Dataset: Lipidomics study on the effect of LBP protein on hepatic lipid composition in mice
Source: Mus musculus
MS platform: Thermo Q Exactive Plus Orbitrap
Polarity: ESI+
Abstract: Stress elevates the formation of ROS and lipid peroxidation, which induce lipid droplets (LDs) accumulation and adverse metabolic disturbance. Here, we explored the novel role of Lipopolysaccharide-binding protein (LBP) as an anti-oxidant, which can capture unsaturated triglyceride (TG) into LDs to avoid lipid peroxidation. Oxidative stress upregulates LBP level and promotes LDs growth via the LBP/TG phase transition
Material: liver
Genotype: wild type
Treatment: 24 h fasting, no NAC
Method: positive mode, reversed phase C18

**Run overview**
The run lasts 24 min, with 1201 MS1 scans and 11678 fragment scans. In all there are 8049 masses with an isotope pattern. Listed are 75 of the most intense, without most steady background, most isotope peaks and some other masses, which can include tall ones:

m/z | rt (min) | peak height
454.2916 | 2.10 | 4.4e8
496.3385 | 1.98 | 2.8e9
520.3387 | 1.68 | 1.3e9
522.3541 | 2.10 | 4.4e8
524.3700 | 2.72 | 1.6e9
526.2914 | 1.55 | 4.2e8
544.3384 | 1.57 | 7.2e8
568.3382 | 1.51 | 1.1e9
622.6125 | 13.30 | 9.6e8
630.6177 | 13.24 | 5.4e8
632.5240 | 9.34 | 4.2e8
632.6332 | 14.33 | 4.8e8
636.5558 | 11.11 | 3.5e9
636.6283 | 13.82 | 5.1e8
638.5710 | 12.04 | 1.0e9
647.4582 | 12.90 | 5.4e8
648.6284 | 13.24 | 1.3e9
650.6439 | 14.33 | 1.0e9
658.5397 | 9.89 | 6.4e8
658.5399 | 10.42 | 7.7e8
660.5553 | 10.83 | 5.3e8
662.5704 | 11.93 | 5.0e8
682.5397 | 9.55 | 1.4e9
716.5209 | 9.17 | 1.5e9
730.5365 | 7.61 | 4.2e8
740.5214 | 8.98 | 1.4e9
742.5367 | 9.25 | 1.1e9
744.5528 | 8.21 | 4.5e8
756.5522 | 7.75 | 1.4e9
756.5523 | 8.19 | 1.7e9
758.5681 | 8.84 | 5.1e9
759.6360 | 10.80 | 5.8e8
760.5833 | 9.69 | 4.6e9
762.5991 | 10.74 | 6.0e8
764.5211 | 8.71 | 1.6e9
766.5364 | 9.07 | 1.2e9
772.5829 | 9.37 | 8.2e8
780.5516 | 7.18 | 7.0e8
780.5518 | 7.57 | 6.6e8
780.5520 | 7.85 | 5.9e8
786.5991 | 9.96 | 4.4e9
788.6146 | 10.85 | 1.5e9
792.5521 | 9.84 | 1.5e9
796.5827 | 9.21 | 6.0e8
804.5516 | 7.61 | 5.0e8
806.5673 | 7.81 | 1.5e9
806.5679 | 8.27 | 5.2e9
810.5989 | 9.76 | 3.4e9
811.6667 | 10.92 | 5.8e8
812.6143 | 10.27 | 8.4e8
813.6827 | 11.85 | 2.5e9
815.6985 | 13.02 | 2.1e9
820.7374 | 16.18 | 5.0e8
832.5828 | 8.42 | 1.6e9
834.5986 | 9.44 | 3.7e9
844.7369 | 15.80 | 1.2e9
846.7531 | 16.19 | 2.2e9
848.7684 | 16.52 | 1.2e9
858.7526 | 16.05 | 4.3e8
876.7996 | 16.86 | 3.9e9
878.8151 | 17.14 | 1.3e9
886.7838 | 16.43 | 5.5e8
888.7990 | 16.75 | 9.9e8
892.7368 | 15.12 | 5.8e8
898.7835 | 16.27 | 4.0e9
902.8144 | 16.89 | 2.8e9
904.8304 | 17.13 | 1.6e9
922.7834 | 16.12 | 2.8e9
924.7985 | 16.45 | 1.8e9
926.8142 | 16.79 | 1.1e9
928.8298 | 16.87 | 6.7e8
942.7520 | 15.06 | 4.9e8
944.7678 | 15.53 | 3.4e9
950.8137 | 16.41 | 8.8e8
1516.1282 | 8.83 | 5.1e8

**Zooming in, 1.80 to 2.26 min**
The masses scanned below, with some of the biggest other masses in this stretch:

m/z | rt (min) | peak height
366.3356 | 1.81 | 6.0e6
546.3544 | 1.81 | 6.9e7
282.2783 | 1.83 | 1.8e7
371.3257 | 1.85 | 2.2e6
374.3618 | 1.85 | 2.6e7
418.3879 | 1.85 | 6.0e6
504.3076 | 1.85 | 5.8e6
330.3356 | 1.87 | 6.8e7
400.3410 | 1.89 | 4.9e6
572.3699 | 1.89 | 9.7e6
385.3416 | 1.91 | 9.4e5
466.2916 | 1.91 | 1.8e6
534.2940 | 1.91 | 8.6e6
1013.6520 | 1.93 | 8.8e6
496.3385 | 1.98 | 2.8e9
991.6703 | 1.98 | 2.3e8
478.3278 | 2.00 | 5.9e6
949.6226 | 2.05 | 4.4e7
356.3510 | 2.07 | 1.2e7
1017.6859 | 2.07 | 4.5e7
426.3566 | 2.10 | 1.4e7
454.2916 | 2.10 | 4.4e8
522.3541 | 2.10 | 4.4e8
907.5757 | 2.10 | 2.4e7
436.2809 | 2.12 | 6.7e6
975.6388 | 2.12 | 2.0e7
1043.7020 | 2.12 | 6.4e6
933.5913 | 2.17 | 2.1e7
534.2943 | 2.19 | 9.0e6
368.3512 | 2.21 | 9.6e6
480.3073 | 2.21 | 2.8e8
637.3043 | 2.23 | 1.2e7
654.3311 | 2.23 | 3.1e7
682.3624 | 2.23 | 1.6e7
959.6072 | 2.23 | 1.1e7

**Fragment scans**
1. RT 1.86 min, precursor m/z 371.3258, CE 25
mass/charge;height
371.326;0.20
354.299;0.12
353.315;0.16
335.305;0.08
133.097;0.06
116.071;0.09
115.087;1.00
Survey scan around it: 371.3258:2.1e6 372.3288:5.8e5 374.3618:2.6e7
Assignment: The ion is C21H43N2O3+. (p = 1.00).
Peak assignments: 371.326 = precursor; 354.299 = C21H40NO3+; 353.315 = C21H41N2O2+; 133.097 = C5H13N2O2+; 116.071 = C5H10NO2+; 115.087 = C5H11N2O+

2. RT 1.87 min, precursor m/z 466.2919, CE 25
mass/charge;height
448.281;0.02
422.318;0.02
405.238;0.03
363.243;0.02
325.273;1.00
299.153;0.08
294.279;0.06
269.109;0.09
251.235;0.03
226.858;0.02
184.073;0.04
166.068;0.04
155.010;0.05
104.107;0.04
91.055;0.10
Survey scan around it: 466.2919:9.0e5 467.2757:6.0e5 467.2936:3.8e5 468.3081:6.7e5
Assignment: Fragments are those of a lysophosphatidylethanolamine. Mass fits LPE 17:1, C22H44NO7P, as [M+H]+.
Peak assignments: 294.279 = C19H36NO+; 155.010 = C3H8O5P+; 91.055 = C7H7+

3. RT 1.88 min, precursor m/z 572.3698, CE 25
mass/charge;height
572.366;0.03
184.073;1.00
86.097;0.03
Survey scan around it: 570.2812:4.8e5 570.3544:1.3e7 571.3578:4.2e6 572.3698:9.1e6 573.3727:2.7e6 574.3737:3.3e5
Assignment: LPC 22:4, C30H54NO7P, [M+H]+ (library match).
Peak assignments: 572.366 = precursor; 184.073 = C5H15NO4P+

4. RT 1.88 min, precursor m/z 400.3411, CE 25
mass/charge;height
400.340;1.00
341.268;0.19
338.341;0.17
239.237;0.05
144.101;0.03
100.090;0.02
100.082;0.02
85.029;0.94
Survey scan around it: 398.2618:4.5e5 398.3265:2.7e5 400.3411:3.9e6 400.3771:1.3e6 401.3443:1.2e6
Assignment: acylcarnitine; CAR 16:0; C23H45NO4; [M+H]+.
Peak assignments: 400.340 = precursor; 341.268 = C20H37O4+; 338.341 = C22H44NO+; 239.237 = C16H31O+; 85.029 = C4H5O2+

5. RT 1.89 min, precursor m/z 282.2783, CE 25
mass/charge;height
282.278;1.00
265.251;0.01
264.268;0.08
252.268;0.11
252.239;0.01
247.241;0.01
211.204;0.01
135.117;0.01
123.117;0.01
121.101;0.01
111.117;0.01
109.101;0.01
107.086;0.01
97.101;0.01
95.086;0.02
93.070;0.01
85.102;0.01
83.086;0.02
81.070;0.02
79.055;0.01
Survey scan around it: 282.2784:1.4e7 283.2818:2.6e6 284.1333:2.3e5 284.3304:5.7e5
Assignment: The ion is C18H36NO+. (p = 1.00).
Peak assignments: 282.278 = precursor; 264.268 = C18H34N+; 252.268 = C17H34N+; 135.117 = C10H15+; 123.117 = C9H15+; 121.101 = C9H13+; 111.117 = C8H15+; 109.101 = C8H13+; 107.086 = C8H11+; 97.101 = C7H13+; 95.086 = C7H11+; 93.070 = C7H9+; 85.102 = C6H13+; 83.086 = C6H11+; 81.070 = C6H9+; 79.055 = C6H7+

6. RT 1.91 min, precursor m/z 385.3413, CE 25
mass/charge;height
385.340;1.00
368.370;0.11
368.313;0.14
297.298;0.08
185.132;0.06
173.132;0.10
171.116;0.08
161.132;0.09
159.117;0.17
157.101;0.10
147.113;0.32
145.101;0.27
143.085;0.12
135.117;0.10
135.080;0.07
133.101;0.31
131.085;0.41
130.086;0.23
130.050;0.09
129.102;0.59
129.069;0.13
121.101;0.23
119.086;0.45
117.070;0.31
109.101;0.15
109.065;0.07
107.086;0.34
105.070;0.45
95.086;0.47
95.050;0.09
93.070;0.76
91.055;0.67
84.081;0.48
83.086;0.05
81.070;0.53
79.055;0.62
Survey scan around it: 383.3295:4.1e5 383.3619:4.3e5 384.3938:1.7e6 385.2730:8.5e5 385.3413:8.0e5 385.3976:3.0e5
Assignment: Tentative formulas, best first: C22H45N2O3+, score 0.97. Top candidate: [M+H]+ of C22H44N2O3. Under C22H45N2O3+: fragment formulas: 185.132 C14H17+, 173.132 C13H17+, 171.116 C13H15+, 161.132 C12H17+, 159.117 C12H15+, 157.101 C12H13+, 147.113 C6H15N2O2+, 145.101 C11H13+, 143.085 C11H11+, 135.117 C10H15+, 135.080 C9H11O+, 133.101 C10H13+, 131.085 C10H11+, 130.086 C6H12NO2+, 130.050 C5H8NO3+, 129.102 C6H13N2O+, 129.069 C10H9+, 121.101 C9H13+, 119.086 C9H11+, 117.070 C9H9+, 109.101 C8H13+, 109.065 C7H9O+, 107.086 C8H11+, 105.070 C8H9+, 95.086 C7H11+, 95.050 C6H7O+, 93.070 C7H9+, 91.055 C7H7+, 84.081 C5H10N+, 83.086 C6H11+, 81.070 C6H9+, 79.055 C6H7+. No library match. The spectrum may be mixed.

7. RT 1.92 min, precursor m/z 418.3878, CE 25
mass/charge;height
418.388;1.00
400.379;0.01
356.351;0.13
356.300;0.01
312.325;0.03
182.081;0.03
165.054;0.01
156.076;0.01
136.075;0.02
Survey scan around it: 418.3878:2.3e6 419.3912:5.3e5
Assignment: Ion C24H52NO4+, likely [M+H]+ of C24H51NO4; structure open.

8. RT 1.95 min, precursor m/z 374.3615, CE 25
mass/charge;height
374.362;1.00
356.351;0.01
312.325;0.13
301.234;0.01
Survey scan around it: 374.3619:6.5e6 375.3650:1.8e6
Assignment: Best ion formula, uncertain: C22H48NO3+. (p = 0.83).
Peak assignments: 374.362 = precursor; 312.325 = C20H42NO+

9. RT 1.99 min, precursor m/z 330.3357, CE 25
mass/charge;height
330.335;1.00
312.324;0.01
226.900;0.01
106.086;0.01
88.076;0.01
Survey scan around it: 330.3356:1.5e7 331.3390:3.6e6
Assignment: The ion is C20H44NO2+.

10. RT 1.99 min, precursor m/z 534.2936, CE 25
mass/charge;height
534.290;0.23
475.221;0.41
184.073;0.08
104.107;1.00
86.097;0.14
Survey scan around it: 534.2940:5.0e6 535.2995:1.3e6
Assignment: Likely the lipid LPC 16:0 (C24H50NO7P, [M+K]+). (p = 0.82).
Peak assignments: 534.290 = precursor; 475.221 = C21H41KO7P+; 104.107 = C5H14NO+; 86.097 = C5H12N+

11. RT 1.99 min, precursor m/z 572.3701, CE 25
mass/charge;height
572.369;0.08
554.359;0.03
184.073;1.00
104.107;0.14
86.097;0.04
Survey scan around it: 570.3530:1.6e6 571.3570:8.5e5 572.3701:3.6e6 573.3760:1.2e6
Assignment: [M+H]+ of LPC 22:4, C30H54NO7P (rule-based lipid annotation).
Peak assignments: 572.369 = precursor; 184.073 = C5H15NO4P+; 104.107 = C5H14NO+

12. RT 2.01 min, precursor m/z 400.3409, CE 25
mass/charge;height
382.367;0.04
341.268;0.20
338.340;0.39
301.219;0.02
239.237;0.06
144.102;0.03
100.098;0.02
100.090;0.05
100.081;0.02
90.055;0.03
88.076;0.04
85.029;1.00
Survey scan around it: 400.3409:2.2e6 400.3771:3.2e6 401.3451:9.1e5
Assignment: The ion is C23H46NO4+. (p = 1.00).
Peak assignments: 239.237 = C16H31O+; 85.029 = C4H5O2+

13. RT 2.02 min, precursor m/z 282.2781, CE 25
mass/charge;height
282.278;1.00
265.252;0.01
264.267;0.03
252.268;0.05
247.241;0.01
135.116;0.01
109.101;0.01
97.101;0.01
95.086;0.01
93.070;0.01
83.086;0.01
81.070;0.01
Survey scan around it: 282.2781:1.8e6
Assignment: The ion is C18H36NO+. This scan alone may not settle the call.

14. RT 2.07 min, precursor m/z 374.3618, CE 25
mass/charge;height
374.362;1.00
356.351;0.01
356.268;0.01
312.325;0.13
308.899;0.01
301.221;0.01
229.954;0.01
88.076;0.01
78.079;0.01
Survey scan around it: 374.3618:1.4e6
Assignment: Best ion formula, uncertain: C22H48NO3+.

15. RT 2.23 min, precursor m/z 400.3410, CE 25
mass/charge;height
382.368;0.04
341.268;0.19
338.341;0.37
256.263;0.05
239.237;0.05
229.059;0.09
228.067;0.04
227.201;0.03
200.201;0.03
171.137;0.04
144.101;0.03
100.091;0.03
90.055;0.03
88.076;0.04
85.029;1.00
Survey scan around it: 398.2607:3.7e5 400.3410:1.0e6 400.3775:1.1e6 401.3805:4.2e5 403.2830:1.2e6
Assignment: The ion is C23H46NO4+. (p = 1.00).
Peak assignments: 341.268 = C20H37O4+; 338.341 = C22H44NO+; 256.263 = C16H34NO+; 239.237 = C16H31O+; 171.137 = C10H19O2+; 85.029 = C4H5O2+

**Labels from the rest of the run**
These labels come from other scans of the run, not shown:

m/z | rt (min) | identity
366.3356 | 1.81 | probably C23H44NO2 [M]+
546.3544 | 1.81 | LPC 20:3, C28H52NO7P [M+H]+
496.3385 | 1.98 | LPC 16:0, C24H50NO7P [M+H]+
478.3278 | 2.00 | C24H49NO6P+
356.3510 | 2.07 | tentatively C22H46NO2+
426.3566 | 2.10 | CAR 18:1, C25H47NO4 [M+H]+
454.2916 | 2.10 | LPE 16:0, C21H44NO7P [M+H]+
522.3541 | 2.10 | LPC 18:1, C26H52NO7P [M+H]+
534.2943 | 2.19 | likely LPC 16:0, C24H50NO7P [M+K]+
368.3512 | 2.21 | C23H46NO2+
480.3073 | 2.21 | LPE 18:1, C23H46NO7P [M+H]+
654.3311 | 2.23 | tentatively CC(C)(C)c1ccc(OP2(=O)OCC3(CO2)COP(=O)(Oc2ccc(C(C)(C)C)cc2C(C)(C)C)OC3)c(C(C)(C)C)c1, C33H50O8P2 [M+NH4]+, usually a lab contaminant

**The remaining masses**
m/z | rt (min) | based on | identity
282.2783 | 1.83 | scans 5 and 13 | C18H36NO+
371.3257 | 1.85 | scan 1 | C21H43N2O3+
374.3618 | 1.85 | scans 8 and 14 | tentatively C22H48NO3+
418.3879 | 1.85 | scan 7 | probably C24H51NO4 [M+H]+
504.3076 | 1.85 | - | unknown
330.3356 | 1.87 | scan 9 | probably C20H44NO2+
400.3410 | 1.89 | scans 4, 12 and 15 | CAR 16:0, C23H45NO4 [M+H]+
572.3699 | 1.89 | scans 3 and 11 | putatively LPC 22:4, C30H54NO7P [M+H]+
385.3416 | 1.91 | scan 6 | unknown
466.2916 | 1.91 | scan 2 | LPE 17:1, C22H44NO7P [M+H]+
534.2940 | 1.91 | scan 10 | likely LPC 16:0, C24H50NO7P [M+K]+
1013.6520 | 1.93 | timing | probably [2M+Na]+ of the molecule that gives 534.2940 (likely LPC 16:0)
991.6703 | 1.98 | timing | probably [2M+H]+ of the molecule that gives 496.3385 (LPC 16:0)
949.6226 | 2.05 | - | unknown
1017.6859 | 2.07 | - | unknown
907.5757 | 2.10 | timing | probably [2M+H]+ of the molecule that gives 454.2916 (LPE 16:0)
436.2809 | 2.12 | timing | probably [M+H-H2O]+ of the molecule that gives 454.2916 (LPE 16:0)
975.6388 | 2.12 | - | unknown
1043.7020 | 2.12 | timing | probably [2M+H]+ of the molecule that gives 522.3541 (LPC 18:1)
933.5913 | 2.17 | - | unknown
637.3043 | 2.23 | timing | probably [M+H]+ of the molecule that gives 654.3311 (C33H50O8P2), usually a lab contaminant
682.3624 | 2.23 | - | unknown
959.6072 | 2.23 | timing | probably [2M+H]+ of the molecule that gives 480.3073 (LPE 18:1)

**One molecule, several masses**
- At 1.91 min, 2 masses probably come from one molecule, likely LPC 16:0 (C24H50NO7P): 534.2940 [M+K]+ and 1013.6520 [2M+Na]+.
- At 1.98 min, 2 masses probably come from one molecule, LPC 16:0 (C24H50NO7P): 496.3385 [M+H]+ and 991.6703 [2M+H]+.
- At 2.10 min, 3 masses probably come from one molecule, LPE 16:0 (C21H44NO7P): 454.2916 [M+H]+, 436.2809 [M+H-H2O]+ and 907.5757 [2M+H]+.
- At 2.10 min, 2 masses probably come from one molecule, LPC 18:1 (C26H52NO7P): 522.3541 [M+H]+ and 1043.7020 [2M+H]+.
- At 2.21 min, 2 masses probably come from one molecule, LPE 18:1 (C23H46NO7P): 480.3073 [M+H]+ and 959.6072 [2M+H]+.
- At 2.23 min, 2 masses probably come from one molecule, tentatively CC(C)(C)c1ccc(OP2(=O)OCC3(CO2)COP(=O)(Oc2ccc(C(C)(C)C)cc2C(C)(C)C)OC3)c(C(C)(C)C)c1 (C33H50O8P2), usually a lab contaminant: 654.3311 [M+NH4]+ and 637.3043 [M+H]+.